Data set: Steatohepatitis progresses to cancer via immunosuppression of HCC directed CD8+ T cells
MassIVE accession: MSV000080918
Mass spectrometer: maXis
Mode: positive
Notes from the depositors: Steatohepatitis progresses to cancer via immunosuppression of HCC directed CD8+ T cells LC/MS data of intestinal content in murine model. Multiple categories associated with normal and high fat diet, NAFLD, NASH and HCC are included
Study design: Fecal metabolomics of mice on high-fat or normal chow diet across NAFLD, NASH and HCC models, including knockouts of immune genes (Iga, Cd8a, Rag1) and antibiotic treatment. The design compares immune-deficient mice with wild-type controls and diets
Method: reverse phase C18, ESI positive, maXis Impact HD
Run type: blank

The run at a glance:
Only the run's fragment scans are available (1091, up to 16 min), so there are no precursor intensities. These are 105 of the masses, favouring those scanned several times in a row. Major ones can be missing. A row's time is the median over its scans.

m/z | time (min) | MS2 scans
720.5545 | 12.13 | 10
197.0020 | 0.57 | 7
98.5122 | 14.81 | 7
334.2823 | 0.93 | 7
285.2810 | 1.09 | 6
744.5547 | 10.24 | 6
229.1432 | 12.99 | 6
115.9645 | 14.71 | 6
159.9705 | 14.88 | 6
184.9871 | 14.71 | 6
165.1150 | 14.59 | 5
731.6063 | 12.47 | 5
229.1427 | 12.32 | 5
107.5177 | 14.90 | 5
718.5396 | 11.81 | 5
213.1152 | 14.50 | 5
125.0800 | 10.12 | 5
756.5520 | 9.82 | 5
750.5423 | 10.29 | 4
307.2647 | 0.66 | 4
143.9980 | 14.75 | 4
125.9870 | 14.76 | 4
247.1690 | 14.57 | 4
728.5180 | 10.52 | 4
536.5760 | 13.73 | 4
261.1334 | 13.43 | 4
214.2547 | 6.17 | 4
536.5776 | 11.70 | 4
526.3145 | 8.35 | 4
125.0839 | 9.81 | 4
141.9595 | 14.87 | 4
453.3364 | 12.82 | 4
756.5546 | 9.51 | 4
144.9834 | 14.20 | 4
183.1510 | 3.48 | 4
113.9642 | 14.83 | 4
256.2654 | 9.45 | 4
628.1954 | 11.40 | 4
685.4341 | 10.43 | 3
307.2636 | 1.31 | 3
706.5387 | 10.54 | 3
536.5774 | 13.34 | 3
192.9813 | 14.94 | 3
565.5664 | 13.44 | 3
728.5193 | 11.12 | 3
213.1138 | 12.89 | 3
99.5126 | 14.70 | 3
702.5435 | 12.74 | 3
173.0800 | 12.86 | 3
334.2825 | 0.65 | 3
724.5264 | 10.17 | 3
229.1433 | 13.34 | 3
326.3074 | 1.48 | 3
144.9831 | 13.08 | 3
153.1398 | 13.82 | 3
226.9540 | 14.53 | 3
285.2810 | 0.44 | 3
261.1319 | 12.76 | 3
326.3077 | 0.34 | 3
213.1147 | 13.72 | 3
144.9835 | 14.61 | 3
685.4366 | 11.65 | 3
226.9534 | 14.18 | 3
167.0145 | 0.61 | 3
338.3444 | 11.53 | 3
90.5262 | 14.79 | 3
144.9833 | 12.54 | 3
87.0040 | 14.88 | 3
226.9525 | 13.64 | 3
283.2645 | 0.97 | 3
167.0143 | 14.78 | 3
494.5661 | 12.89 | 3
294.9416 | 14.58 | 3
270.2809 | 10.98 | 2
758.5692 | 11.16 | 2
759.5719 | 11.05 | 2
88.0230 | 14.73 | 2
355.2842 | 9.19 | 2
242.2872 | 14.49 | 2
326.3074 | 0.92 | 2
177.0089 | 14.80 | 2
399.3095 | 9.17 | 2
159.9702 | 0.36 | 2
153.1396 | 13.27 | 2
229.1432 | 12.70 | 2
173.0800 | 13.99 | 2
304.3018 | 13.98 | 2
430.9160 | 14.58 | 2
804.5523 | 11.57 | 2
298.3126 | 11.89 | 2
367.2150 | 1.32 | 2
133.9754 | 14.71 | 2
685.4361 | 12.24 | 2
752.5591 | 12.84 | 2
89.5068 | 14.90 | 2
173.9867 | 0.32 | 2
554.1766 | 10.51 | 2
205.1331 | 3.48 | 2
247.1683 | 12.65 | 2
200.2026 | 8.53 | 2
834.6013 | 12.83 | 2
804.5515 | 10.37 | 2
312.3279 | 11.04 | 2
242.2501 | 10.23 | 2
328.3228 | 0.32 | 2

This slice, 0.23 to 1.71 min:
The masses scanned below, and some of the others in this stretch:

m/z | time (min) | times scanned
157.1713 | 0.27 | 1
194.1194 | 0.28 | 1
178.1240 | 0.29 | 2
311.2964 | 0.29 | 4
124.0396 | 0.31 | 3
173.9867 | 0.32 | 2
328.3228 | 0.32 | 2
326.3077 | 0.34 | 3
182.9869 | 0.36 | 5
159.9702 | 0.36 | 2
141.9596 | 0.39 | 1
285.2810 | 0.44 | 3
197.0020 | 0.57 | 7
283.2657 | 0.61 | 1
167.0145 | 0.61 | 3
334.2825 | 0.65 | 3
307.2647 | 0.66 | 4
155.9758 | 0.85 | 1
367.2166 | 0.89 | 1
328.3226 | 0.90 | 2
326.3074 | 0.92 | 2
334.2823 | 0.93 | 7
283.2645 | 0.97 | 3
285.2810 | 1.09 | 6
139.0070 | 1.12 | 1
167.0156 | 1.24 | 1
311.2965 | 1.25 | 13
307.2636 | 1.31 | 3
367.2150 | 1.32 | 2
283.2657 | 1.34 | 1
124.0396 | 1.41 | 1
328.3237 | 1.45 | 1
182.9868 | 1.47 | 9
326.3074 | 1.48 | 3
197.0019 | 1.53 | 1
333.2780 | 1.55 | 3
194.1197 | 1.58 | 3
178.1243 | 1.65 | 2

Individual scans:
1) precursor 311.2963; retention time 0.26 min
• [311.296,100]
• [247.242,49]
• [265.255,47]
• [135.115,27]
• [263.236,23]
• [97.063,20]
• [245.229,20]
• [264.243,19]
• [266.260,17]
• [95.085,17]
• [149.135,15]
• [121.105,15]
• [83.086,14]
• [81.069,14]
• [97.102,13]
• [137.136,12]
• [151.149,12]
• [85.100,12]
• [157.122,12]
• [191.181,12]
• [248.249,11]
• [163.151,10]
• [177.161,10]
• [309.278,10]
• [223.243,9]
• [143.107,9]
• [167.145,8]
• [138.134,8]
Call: The ion is C20H39O2+. Class: Fatty Acyls.
Peak assignments: 311.296: C20H39O2+ precursor | 265.255: C18H33O+ | 263.236: C18H31O+ | 247.242: C18H31+ | 245.229: C18H29+ | 223.243: C16H31+ | 157.122: C9H17O2+ | 151.149: C11H19+ | 143.107: C8H15O2+ | 135.115: C10H15+ | 97.102: C7H13+ | 97.063: C6H9O+ | 95.085: C7H11+ | 85.100: C6H13+ | 83.086: C6H11+ | 81.069: C6H9+

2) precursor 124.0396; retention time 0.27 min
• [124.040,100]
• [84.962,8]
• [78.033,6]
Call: C6H6NO2+; most likely C6H5NO2 as [M+H]+. No structure assigned.

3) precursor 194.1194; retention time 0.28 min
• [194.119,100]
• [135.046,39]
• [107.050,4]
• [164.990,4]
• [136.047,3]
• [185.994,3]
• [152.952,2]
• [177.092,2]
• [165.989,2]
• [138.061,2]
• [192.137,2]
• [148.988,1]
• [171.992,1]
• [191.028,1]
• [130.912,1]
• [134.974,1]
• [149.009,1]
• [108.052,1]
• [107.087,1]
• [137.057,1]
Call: The ion is C11H16NO2+. This scan alone may not settle the call.

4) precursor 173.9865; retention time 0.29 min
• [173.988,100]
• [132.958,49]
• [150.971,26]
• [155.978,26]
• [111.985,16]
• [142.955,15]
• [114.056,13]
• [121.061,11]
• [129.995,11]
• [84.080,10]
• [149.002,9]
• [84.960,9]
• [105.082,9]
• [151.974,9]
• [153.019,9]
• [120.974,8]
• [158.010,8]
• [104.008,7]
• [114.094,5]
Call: Reads as inorganic or metal-containing ion. This scan alone may not settle the call.

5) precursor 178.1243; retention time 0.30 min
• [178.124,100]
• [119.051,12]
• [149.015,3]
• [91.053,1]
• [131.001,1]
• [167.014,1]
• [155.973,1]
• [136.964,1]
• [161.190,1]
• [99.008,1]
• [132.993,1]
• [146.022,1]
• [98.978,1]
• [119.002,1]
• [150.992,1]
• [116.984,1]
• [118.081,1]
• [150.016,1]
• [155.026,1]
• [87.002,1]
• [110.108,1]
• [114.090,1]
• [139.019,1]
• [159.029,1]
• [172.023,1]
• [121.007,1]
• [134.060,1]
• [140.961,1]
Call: The ion is C11H16NO+. This scan alone may not settle the call.

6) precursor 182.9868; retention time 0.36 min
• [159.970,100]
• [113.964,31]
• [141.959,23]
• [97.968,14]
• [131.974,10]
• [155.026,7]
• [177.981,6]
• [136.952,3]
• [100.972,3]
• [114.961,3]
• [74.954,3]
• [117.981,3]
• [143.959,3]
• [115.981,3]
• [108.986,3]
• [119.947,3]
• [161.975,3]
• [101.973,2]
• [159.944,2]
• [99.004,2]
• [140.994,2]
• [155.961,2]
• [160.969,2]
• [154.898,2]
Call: Reads as inorganic or metal-containing ion.

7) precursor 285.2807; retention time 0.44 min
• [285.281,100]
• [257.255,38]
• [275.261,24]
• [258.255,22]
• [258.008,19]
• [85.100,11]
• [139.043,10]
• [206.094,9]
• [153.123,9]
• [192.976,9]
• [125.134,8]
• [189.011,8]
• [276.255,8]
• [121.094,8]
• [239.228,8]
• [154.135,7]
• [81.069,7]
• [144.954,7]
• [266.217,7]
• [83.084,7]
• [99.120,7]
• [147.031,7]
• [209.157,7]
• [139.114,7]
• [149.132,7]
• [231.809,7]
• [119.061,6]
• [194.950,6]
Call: The ion is C18H37O2+. This scan alone may not settle the call.

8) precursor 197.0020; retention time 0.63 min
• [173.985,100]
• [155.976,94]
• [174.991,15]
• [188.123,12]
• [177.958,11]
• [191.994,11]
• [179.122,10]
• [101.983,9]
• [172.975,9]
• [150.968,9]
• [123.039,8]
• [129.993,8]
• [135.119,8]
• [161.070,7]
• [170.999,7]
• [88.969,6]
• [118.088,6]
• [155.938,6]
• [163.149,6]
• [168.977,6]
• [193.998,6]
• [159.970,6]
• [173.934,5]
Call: Reads as inorganic or metal-containing ion.

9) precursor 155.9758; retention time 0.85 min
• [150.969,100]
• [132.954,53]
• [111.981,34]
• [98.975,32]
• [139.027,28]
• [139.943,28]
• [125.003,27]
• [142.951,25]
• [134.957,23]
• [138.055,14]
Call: Ion formula probably C5H2NO3S+. Another ion of the same compound would help confirm this. Much of the strong signal is not assigned to this ion.

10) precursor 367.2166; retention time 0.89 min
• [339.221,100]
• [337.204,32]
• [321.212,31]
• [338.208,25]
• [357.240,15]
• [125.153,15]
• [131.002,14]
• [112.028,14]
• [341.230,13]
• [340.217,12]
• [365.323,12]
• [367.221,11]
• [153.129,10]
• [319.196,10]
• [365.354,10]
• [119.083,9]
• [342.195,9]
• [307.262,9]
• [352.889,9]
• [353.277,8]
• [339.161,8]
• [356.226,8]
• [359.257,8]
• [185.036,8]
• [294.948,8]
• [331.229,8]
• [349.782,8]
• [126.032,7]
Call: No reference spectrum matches. Formula: undetermined. Precursor loses CO to 339.221, CH2O to 337.204, CH2O2 to 321.212. Small ions: 153.129 C10H17O+.

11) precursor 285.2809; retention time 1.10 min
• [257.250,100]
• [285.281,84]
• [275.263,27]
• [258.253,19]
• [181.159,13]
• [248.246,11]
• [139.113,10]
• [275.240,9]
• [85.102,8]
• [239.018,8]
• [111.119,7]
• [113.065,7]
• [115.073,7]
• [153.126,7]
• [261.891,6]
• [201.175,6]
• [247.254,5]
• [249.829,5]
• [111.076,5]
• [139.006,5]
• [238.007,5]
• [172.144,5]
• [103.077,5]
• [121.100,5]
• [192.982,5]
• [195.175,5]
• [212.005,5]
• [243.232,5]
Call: [M+H]+ of C18H36O2; a weak lead is ethyl hexadecanoate, CCCCCCCCCCCCCCCC(=O)OCC or something close to it. Class: Fatty Acyls.
Peak assignments: 285.281: C18H37O2+ precursor | 257.250: C16H33O2+ | 243.232: C15H31O2+ | 153.126: C10H17O+ | 139.113: C9H15O+ | 121.100: C9H13+ | 85.102: C6H13+

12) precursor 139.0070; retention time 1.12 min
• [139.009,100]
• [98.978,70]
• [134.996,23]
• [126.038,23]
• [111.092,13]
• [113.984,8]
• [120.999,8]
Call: Reads as calcium adduct ion (CaC5H7O2+).

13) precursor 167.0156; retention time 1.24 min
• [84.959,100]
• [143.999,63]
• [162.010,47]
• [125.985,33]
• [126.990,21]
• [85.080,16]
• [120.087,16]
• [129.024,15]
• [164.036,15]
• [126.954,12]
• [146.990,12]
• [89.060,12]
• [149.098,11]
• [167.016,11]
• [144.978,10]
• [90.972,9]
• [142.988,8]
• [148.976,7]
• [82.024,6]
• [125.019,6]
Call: Reads as manganese adduct ion (MnC6H10NO+).

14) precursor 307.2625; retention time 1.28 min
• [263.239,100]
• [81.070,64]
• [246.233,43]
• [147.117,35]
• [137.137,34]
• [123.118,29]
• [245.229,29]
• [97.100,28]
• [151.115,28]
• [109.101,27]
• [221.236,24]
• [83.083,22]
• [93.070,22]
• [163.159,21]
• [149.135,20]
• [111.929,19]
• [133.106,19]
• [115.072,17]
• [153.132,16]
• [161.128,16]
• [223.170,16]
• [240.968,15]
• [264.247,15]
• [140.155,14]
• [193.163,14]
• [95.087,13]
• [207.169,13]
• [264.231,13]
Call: The ion is C20H35O2+.
Peak assignments: 263.239: C18H31O+ | 223.170: C14H23O2+ | 147.117: C11H15+ | 123.118: C9H15+ | 109.101: C8H13+ | 97.100: C7H13+ | 95.087: C7H11+ | 93.070: C7H9+ | 81.070: C6H9+

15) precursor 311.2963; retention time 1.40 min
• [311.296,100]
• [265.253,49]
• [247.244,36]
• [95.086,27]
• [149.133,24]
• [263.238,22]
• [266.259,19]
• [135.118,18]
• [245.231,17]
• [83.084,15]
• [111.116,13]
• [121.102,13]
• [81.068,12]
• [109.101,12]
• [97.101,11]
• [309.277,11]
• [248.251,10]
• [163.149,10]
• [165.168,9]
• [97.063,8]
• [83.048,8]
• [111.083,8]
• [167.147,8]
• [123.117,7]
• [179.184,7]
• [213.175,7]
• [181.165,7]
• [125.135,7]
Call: [M+H]+ of C20H38O2. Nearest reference: FA 18:1 ethyl ester; the fit is partial. Class: fatty acid ester.
Peak assignments: 311.296: C20H39O2+ precursor | 265.253: C18H33O+ | 247.244: C18H31+ | 163.149: C12H19+ | 149.133: C11H17+ | 135.118: C10H15+ | 123.117: C9H15+ | 121.102: C9H13+ | 111.116: C8H15+ | 109.101: C8H13+ | 97.101: C7H13+ | 97.063: C6H9O+ | 95.086: C7H11+ | 83.084: C6H11+

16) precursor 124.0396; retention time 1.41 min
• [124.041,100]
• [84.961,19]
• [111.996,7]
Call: Ion formula probably C6H6NO2+. This scan alone may not settle the call.

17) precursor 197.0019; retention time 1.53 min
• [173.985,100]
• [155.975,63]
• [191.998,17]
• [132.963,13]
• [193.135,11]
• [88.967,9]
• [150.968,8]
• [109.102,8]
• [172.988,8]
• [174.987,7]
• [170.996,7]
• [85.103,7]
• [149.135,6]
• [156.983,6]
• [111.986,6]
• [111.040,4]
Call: Reads as inorganic or metal-containing ion.

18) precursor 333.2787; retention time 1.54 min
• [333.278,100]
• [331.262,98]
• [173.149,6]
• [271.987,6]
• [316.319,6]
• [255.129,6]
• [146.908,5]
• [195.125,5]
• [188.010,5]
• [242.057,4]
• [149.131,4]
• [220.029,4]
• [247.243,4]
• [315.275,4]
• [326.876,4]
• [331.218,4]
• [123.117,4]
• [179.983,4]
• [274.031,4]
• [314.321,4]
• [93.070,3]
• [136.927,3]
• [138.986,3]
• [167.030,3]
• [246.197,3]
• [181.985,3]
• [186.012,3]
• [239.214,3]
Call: The ion is C20H38NaO2+. Another ion of the same compound would help confirm this.

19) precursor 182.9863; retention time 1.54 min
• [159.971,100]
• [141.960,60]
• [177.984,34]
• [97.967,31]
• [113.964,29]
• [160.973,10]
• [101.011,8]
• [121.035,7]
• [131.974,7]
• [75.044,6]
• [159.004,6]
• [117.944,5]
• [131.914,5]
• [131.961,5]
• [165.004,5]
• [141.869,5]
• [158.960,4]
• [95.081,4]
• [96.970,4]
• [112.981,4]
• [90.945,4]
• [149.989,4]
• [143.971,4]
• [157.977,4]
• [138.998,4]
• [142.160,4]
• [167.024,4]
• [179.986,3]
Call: Reads as inorganic or metal-containing ion.

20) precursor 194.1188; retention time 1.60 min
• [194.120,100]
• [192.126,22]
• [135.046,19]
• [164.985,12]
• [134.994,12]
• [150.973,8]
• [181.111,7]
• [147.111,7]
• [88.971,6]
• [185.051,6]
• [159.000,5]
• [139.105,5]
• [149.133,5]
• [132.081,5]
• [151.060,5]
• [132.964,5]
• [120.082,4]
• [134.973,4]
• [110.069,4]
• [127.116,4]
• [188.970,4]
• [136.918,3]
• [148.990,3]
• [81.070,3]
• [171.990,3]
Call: The ion is C11H16NO2+. This scan alone may not settle the call.

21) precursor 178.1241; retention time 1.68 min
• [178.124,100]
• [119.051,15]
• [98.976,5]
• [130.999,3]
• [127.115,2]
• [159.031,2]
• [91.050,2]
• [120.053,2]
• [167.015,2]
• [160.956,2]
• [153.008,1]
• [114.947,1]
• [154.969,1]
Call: The ion is C11H16NO+. This scan alone may not settle the call.

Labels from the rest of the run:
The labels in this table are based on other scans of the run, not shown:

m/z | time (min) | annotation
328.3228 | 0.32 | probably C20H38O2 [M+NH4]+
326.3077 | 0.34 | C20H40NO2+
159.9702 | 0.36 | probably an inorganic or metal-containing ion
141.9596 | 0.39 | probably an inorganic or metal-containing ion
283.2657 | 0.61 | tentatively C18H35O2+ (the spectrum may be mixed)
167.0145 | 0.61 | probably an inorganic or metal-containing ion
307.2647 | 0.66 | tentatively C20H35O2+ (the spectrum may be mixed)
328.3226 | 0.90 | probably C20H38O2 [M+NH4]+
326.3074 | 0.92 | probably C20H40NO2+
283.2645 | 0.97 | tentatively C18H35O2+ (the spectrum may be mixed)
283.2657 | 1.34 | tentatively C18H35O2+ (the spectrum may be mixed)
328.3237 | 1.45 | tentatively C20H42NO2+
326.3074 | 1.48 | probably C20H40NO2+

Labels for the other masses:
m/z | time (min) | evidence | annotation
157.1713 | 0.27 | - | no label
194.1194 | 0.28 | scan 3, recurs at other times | probably C11H16NO2+ (perhaps background, or a peak's tail)
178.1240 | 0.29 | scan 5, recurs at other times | probably C11H16NO+ (perhaps background, or a peak's tail)
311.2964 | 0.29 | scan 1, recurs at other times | C20H39O2+ (perhaps background, or a peak's tail)
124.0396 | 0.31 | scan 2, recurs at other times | probably C6H5NO2 [M+H]+ (perhaps background, or a peak's tail)
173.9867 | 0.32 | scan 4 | probably an inorganic or metal-containing ion
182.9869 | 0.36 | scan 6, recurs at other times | probably an inorganic or metal-containing ion (perhaps background, or a peak's tail)
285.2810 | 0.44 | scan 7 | probably C18H37O2+
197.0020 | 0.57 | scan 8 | probably an inorganic or metal-containing ion
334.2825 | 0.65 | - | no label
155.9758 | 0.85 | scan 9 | tentatively C5H2NO3S+ (the spectrum may be mixed)
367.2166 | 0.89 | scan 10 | no label
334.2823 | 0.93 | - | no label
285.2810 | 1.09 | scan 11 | tentatively ethyl hexadecanoate or an isomer, C18H36O2 [M+H]+
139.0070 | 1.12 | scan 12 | probably a calcium adduct ion
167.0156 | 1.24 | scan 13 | probably a manganese adduct ion
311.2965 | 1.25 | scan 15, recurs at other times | tentatively FA 18:1 ethyl ester or an isomer, C20H38O2 [M+H]+ (perhaps background, or a peak's tail)
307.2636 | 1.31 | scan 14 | C20H35O2+
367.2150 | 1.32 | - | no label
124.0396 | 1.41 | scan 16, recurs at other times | tentatively C6H6NO2+ (perhaps background, or a peak's tail)
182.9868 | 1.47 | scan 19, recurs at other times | probably an inorganic or metal-containing ion (perhaps background, or a peak's tail)
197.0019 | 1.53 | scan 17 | probably an inorganic or metal-containing ion
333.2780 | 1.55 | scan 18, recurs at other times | probably C20H38NaO2+ (perhaps background, or a peak's tail)
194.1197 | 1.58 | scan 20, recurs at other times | probably C11H16NO2+ (perhaps background, or a peak's tail)
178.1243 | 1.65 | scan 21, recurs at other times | probably C11H16NO+ (perhaps background, or a peak's tail)